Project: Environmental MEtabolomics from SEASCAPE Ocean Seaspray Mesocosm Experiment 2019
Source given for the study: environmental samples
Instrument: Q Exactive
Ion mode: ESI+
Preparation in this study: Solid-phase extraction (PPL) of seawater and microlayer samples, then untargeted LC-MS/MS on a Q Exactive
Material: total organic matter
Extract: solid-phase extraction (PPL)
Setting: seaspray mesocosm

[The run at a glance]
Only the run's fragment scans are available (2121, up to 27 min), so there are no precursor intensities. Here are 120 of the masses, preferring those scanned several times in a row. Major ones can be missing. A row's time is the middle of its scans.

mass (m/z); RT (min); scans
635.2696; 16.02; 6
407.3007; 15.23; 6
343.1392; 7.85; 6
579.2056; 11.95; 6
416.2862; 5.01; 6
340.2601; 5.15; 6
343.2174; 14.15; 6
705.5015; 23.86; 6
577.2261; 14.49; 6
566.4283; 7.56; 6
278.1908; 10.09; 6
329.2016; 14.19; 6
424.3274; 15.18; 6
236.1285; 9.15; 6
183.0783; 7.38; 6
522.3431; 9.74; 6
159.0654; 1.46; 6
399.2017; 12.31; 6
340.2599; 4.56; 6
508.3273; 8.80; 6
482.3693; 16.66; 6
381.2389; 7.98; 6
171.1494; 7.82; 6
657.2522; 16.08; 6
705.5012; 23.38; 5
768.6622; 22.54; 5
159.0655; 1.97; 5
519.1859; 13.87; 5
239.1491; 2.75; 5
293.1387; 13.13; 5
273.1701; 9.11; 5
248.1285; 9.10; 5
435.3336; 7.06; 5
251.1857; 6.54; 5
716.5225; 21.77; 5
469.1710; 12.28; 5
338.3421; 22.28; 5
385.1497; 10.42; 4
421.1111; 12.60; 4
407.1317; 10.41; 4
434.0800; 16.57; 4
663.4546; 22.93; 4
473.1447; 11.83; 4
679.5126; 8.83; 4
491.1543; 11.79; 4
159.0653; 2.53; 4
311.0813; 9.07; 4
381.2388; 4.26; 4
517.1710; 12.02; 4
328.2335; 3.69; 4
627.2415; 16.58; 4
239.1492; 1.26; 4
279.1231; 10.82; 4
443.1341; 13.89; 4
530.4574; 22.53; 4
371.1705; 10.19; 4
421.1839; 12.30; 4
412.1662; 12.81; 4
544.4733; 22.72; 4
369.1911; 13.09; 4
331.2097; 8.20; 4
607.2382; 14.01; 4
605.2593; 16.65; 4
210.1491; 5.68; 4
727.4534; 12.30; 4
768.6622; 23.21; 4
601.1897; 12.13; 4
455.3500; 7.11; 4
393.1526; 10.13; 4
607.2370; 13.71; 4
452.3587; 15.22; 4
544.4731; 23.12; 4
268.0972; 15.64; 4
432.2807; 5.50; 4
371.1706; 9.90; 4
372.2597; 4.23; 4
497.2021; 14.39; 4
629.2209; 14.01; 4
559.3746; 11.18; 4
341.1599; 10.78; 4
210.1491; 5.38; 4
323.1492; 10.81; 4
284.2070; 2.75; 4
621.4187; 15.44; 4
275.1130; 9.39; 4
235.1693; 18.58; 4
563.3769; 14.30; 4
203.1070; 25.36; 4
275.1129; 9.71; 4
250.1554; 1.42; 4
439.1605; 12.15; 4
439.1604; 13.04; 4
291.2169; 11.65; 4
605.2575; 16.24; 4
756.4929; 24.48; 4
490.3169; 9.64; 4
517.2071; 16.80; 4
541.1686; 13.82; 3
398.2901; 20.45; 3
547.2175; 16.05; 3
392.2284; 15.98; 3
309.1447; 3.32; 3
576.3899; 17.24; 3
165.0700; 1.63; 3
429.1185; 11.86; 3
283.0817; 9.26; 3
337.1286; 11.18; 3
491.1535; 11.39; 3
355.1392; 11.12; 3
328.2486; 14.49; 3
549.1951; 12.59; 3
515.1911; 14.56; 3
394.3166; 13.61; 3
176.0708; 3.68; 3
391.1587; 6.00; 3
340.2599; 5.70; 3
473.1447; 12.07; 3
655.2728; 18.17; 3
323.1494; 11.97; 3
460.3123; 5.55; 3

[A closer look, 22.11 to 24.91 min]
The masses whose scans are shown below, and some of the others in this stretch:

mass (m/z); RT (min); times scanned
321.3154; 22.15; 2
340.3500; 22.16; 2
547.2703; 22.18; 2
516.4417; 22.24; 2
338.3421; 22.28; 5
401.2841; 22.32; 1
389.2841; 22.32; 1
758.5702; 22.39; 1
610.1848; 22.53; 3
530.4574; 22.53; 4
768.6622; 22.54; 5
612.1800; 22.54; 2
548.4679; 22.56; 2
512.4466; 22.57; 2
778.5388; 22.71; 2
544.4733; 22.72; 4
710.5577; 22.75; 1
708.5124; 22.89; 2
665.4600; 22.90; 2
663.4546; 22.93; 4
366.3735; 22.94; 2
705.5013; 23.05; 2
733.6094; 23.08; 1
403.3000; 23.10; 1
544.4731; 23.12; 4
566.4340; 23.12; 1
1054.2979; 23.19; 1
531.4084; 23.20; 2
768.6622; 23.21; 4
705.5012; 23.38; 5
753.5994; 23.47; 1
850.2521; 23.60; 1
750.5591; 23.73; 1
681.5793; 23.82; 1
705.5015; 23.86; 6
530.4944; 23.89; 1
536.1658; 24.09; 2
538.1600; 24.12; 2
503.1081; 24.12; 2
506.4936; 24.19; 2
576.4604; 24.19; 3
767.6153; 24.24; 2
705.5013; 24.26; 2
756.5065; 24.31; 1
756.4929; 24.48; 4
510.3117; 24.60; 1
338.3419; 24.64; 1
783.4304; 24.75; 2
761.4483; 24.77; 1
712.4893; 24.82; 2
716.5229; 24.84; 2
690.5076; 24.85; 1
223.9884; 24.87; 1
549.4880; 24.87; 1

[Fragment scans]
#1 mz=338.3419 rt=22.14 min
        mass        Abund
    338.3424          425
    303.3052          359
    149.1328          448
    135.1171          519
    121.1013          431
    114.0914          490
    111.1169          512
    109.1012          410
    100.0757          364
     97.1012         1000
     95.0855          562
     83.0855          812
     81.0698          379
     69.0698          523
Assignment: Ion C22H44NO+, likely [M+H]+ of C22H43NO; structure open. Likely class: Fatty Acyls.
Annotated peaks: 69.0698 C5H9+ | 81.0698 C6H9+ | 83.0855 C6H11+ | 95.0855 C7H11+ | 97.1012 C7H13+ | 100.0757 C5H10NO+ | 109.1012 C8H13+ | 111.1169 C8H15+ | 114.0914 C6H12NO+ | 121.1013 C9H13+ | 135.1171 C10H15+ | 149.1328 C11H17+ | 303.3052 C22H39+ loss of H2O + NH3 | 338.3424 C22H44NO+ (precursor)

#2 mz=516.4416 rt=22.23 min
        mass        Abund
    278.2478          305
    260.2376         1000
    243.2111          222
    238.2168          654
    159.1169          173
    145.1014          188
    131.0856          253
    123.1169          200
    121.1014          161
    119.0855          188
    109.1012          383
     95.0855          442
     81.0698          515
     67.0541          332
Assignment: The ion is C33H58NO3+.
Annotated peaks: 67.0541 C5H7+ | 81.0698 C6H9+ | 95.0855 C7H11+ | 109.1012 C8H13+ | 119.0855 C9H11+ | 121.1014 C9H13+ | 123.1169 C9H15+ | 131.0856 C10H11+ | 145.1014 C11H13+ | 159.1169 C12H15+ | 238.2168 C15H28NO+ | 243.2111 C18H27+ | 260.2376 C18H30N+ | 278.2478 C18H32NO+

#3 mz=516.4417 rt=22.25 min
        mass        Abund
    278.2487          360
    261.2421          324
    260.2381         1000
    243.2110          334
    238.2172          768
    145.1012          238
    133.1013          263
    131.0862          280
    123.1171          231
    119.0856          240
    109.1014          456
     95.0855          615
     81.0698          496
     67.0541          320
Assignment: The ion is C33H58NO3+.
Annotated peaks: 67.0541 C5H7+ | 81.0698 C6H9+ | 95.0855 C7H11+ | 109.1014 C8H13+ | 119.0856 C9H11+ | 123.1171 C9H15+ | 131.0862 C10H11+ | 133.1013 C10H13+ | 145.1012 C11H13+ | 238.2172 C15H28NO+ | 243.2110 C18H27+ | 260.2381 C18H30N+ | 278.2487 C18H32NO+

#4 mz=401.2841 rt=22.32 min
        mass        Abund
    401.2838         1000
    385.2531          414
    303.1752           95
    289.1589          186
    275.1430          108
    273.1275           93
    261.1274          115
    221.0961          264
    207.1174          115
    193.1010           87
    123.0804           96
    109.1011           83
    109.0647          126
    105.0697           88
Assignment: Candidate ion formulas, none certain: C29H37O+ 0.89. Under C29H37O+: fragment formulas: 385.2531 C28H33O+, 303.1752 C22H23O+, 289.1589 C21H21O+, 275.1430 C20H19O+, 273.1275 C20H17O+, 261.1274 C19H17O+, 221.0961 C16H13O+, 207.1174 C16H15+, 193.1010 C15H13+, 123.0804 C8H11O+, 109.1011 C8H13+, 109.0647 C7H9O+, 105.0697 C8H9+.

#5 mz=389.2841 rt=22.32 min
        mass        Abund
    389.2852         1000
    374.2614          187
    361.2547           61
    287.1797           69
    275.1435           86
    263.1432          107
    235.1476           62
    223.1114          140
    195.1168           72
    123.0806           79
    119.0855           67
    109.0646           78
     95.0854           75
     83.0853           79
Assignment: Tentative composition C28H37O+. This ion alone may not settle the call.
Annotated peaks: 83.0853 C6H11+ | 95.0854 C7H11+ | 109.0646 C7H9O+ | 119.0855 C9H11+ | 123.0806 C8H11O+ | 195.1168 C15H15+ loss of C13H22O | 223.1114 C16H15O+ loss of C12H22 | 235.1476 C18H19+ loss of C10H18O | 263.1432 C19H19O+ loss of C9H18 | 275.1435 C20H19O+ loss of C8H18 | 287.1797 C22H23+ loss of C6H14O | 374.2614 C27H34O+• | 389.2852 C28H37O+ (precursor)

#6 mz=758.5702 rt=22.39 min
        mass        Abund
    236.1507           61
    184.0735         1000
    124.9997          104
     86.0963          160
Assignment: PC 34:2, C42H80NO8P, [M+H]+; phosphatidylcholine by its class-specific fragments. Only the total of carbons and double bonds is known.
Annotated peaks: 86.0963 C5H12N+ | 124.9997 C2H6O4P+ | 184.0735 C5H15NO4P+

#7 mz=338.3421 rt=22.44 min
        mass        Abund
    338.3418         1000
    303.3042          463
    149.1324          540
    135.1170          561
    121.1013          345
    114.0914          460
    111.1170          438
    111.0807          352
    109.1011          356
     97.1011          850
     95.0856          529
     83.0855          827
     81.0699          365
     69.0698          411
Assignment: FA 22:1 amide, C22H43NO, [M+H]+ (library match). The chain is known only by its carbons and double bonds.
Annotated peaks: 69.0698 C5H9+ | 81.0699 C6H9+ | 83.0855 C6H11+ | 95.0856 C7H11+ | 97.1011 C7H13+ | 109.1011 C8H13+ | 111.0807 C7H11O+ | 111.1170 C8H15+ | 114.0914 C6H12NO+ | 121.1013 C9H13+ | 135.1170 C10H15+ | 149.1324 C11H17+ | 303.3042 C22H39+ loss of H2O + NH3 | 338.3418 C22H44NO+ (precursor)

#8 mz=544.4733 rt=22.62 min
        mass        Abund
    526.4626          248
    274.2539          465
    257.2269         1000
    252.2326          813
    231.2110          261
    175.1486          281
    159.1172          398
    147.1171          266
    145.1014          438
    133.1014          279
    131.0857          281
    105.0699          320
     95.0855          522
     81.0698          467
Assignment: The ion is C35H62NO3+.
Annotated peaks: 81.0698 C6H9+ | 95.0855 C7H11+ | 105.0699 C8H9+ | 131.0857 C10H11+ | 133.1014 C10H13+ | 145.1014 C11H13+ | 147.1171 C11H15+ | 159.1172 C12H15+ | 175.1486 C13H19+ | 231.2110 C17H27+ | 252.2326 C16H30NO+ | 257.2269 C19H29+ | 274.2539 C19H32N+ | 526.4626 C35H60NO2+ loss of H2O

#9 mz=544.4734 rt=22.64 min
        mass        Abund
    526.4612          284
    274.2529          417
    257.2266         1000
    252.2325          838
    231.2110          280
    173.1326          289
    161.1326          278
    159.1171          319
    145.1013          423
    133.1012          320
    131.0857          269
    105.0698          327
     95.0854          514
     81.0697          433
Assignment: The ion is C35H62NO3+.
Annotated peaks: 81.0697 C6H9+ | 95.0854 C7H11+ | 105.0698 C8H9+ | 131.0857 C10H11+ | 133.1012 C10H13+ | 145.1013 C11H13+ | 159.1171 C12H15+ | 161.1326 C12H17+ | 173.1326 C13H17+ | 231.2110 C17H27+ | 252.2325 C16H30NO+ | 257.2266 C19H29+ | 274.2529 C19H32N+ | 526.4612 C35H60NO2+ loss of H2O

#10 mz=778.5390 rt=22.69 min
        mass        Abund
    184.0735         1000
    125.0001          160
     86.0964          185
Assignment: phosphatidylcholine; PC 36:6; C44H76NO8P; [M+H]+.
Annotated peaks: 86.0964 C5H12N+ | 125.0001 C2H6O4P+ | 184.0735 C5H15NO4P+

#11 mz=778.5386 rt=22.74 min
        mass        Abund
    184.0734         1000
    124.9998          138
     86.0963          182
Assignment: phosphatidylcholine; PC 36:6; C44H76NO8P; [M+H]+.
Annotated peaks: 86.0963 C5H12N+ | 124.9998 C2H6O4P+ | 184.0734 C5H15NO4P+

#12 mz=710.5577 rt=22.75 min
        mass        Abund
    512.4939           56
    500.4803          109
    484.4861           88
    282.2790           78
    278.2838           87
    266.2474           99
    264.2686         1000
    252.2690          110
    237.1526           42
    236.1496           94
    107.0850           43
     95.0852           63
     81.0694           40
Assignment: The fragments point to hexosylceramide: HexCer 18:1;O2/17:2, C41H75NO8, [M+H]+. Double-bond positions are not determined.
Annotated peaks: 81.0694 C6H9+ | 95.0852 C7H11+ | 107.0850 C8H11+ | 236.1496 C10H22NO5+ | 252.2690 C17H34N+ | 264.2686 C18H34N+ | 266.2474 C17H32NO+ | 278.2838 C19H36N+ | 282.2790 C18H36NO+

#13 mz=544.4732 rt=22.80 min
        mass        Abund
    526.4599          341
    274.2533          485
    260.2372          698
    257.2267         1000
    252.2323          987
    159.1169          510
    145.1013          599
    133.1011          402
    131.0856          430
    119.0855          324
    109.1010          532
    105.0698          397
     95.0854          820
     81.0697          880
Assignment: The ion is C35H62NO3+.
Annotated peaks: 81.0697 C6H9+ | 95.0854 C7H11+ | 105.0698 C8H9+ | 109.1010 C8H13+ | 119.0855 C9H11+ | 131.0856 C10H11+ | 133.1011 C10H13+ | 145.1013 C11H13+ | 159.1169 C12H15+ | 252.2323 C16H30NO+ | 257.2267 C19H29+ | 260.2372 C18H30N+ | 274.2533 C19H32N+

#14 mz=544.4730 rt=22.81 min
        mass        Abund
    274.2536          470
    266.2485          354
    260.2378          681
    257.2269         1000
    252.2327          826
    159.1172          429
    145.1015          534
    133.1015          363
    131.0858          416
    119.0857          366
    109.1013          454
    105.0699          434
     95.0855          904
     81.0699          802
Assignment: The ion is C35H62NO3+.
Annotated peaks: 81.0699 C6H9+ | 95.0855 C7H11+ | 105.0699 C8H9+ | 109.1013 C8H13+ | 119.0857 C9H11+ | 131.0858 C10H11+ | 133.1015 C10H13+ | 145.1015 C11H13+ | 159.1172 C12H15+ | 252.2327 C16H30NO+ | 257.2269 C19H29+ | 260.2378 C18H30N+ | 266.2485 C17H32NO+ | 274.2536 C19H32N+

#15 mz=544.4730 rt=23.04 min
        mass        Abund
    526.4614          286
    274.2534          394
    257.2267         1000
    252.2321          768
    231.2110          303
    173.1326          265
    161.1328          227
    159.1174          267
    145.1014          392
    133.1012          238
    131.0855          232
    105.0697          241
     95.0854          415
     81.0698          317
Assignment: The ion is C35H62NO3+.
Annotated peaks: 81.0698 C6H9+ | 95.0854 C7H11+ | 105.0697 C8H9+ | 131.0855 C10H11+ | 133.1012 C10H13+ | 145.1014 C11H13+ | 159.1174 C12H15+ | 161.1328 C12H17+ | 173.1326 C13H17+ | 231.2110 C17H27+ | 252.2321 C16H30NO+ | 257.2267 C19H29+ | 274.2534 C19H32N+ | 526.4614 C35H60NO2+ loss of H2O

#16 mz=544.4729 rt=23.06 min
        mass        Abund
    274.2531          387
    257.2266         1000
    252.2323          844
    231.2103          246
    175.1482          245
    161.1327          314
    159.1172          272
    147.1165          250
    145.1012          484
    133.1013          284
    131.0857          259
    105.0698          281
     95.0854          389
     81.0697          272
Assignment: The ion is C35H62NO3+.
Annotated peaks: 81.0697 C6H9+ | 95.0854 C7H11+ | 105.0698 C8H9+ | 131.0857 C10H11+ | 133.1013 C10H13+ | 145.1012 C11H13+ | 147.1165 C11H15+ | 159.1172 C12H15+ | 161.1327 C12H17+ | 175.1482 C13H19+ | 231.2103 C17H27+ | 252.2323 C16H30NO+ | 257.2266 C19H29+ | 274.2531 C19H32N+

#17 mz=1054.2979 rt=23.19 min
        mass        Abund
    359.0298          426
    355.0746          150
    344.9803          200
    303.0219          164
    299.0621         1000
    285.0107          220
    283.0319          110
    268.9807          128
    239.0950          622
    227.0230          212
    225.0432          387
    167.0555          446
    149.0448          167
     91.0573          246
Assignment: Likely siloxane background ion.

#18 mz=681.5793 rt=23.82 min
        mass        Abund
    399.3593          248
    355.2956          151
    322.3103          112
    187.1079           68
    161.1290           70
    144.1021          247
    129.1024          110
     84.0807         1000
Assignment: Tentative composition C40H77N2O6+.
Annotated peaks: 84.0807 C5H10N+ | 129.1024 C6H13N2O+ | 144.1021 C7H14NO2+ | 161.1290 C7H17N2O2+ | 187.1079 C8H15N2O3+ | 322.3103 C21H40NO+ | 355.2956 C20H39N2O3+ | 399.3593 C23H47N2O3+

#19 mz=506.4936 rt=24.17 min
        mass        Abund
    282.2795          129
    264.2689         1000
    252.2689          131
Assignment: [M+H-H2O]+ of Cer 18:1;O2/15:0, C33H65NO3 (rule-based lipid annotation).
Annotated peaks: 252.2689 C17H34N+ | 264.2689 C18H34N+ | 282.2795 C18H36NO+

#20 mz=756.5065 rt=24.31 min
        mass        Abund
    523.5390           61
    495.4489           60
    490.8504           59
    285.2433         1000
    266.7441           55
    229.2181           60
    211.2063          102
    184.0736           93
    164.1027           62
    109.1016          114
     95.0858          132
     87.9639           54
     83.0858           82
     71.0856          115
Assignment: Small ions: 109.1016 C8H13+, 95.0858 C7H11+, 83.0858 C6H11+, 71.0856 C5H11+.

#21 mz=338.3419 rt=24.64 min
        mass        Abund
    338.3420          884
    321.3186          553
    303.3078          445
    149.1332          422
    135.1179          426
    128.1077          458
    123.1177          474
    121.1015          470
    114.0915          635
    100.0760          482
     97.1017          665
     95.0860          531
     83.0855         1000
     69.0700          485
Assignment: Lipid FA 22:1 amide (C22H43NO, [M+H]+); chains and positions are not fixed.
Annotated peaks: 69.0700 C5H9+ | 83.0855 C6H11+ | 95.0860 C7H11+ | 97.1017 C7H13+ | 100.0760 C5H10NO+ | 114.0915 C6H12NO+ | 121.1015 C9H13+ | 123.1177 C9H15+ | 128.1077 C7H14NO+ | 135.1179 C10H15+ | 149.1332 C11H17+ | 338.3420 C22H44NO+ (precursor)

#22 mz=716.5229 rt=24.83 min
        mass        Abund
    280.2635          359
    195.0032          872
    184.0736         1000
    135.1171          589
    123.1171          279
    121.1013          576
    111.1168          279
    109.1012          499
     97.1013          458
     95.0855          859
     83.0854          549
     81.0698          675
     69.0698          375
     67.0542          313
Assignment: The ion is C39H75NO8P+. Likely class: Glycerophospholipids.
Annotated peaks: 67.0542 C5H7+ | 69.0698 C5H9+ | 81.0698 C6H9+ | 83.0854 C6H11+ | 95.0855 C7H11+ | 97.1013 C7H13+ | 109.1012 C8H13+ | 111.1168 C8H15+ | 121.1013 C9H13+ | 123.1171 C9H15+ | 135.1171 C10H15+ | 184.0736 C5H15NO4P+ | 280.2635 C18H34NO+

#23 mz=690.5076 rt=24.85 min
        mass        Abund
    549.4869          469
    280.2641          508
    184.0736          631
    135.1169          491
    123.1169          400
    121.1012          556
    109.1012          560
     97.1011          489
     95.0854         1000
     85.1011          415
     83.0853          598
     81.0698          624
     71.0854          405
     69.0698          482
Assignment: The ion is C37H73NO8P+. Likely class: Glycerophospholipids.
Annotated peaks: 69.0698 C5H9+ | 71.0854 C5H11+ | 81.0698 C6H9+ | 83.0853 C6H11+ | 85.1011 C6H13+ | 95.0854 C7H11+ | 97.1011 C7H13+ | 109.1012 C8H13+ | 121.1012 C9H13+ | 123.1169 C9H15+ | 135.1169 C10H15+ | 184.0736 C5H15NO4P+ | 280.2641 C18H34NO+ | 549.4869 C35H65O4+ loss of C2H8NO4P

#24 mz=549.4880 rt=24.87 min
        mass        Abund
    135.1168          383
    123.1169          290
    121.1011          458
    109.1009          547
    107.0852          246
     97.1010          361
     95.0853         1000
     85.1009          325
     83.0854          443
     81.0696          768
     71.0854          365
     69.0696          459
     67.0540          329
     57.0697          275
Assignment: The ion is C35H65O4+. Likely class: Glycerolipids.
Annotated peaks: 57.0697 C4H9+ | 67.0540 C5H7+ | 69.0696 C5H9+ | 71.0854 C5H11+ | 81.0696 C6H9+ | 83.0854 C6H11+ | 85.1009 C6H13+ | 95.0853 C7H11+ | 97.1010 C7H13+ | 107.0852 C8H11+ | 109.1009 C8H13+ | 121.1011 C9H13+ | 123.1169 C9H15+ | 135.1168 C10H15+

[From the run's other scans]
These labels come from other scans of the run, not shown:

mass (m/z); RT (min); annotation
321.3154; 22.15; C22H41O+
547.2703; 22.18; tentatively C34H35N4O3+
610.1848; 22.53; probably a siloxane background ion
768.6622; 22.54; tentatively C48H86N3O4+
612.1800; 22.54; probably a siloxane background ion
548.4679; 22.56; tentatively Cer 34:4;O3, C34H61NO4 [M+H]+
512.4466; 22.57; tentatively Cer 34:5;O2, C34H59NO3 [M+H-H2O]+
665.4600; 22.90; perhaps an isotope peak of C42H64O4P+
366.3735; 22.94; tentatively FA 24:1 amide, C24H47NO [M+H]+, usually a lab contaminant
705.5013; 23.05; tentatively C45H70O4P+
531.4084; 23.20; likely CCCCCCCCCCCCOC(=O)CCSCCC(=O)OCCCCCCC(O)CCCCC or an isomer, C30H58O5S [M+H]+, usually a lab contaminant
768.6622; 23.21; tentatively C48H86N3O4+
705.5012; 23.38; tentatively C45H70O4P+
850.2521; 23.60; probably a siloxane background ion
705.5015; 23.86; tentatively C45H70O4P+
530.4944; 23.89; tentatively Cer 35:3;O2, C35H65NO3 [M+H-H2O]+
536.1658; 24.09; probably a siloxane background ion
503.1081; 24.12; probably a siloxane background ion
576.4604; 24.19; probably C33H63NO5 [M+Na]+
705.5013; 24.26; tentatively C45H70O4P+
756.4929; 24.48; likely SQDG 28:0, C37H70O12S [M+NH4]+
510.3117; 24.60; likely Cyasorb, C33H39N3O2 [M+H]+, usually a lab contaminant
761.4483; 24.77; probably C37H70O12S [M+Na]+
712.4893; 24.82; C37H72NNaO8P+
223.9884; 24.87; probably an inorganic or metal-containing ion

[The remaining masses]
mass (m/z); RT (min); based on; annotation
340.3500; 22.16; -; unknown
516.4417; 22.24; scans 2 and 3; C33H58NO3+
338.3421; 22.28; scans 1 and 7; putatively FA 22:1 amide, C22H43NO [M+H]+, usually a lab contaminant
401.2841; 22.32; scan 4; unknown
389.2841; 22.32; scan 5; tentatively C28H37O+
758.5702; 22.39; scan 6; PC 34:2, C42H80NO8P [M+H]+
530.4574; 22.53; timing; probably [M+H-H2O]+ of the molecule that gives 548.4679 (tentatively Cer 34:4;O3)
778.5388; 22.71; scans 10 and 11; PC 36:6, C44H76NO8P [M+H]+
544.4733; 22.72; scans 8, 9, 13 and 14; C35H62NO3+
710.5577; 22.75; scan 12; HexCer 18:1;O2/17:2, C41H75NO8 [M+H]+
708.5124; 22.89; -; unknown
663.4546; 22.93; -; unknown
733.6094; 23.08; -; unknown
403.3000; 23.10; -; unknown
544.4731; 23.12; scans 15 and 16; C35H62NO3+
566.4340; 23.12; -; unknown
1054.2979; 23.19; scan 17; probably a siloxane background ion
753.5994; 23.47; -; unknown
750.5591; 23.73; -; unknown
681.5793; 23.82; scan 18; tentatively C40H77N2O6+
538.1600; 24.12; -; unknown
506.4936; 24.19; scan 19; Cer 18:1;O2/15:0, C33H65NO3 [M+H-H2O]+
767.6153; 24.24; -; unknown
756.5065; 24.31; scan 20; unknown
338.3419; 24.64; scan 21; FA 22:1 amide, C22H43NO [M+H]+, usually a lab contaminant
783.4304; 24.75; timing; probably [M+2Na-H]+ of the molecule that gives 761.4483 (C37H70O12S)
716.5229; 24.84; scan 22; C39H75NO8P+
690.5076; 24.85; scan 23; C37H73NO8P+
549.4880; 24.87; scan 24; C35H65O4+

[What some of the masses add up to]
- At 22.56 min, 2 masses probably come from one molecule, tentatively Cer 34:4;O3 (C34H61NO4): 548.4679 [M+H]+ and 530.4574 [M+H-H2O]+.
- At 24.77 min, 2 masses probably come from one molecule, C37H70O12S: 761.4483 [M+Na]+ and 783.4304 [M+2Na-H]+.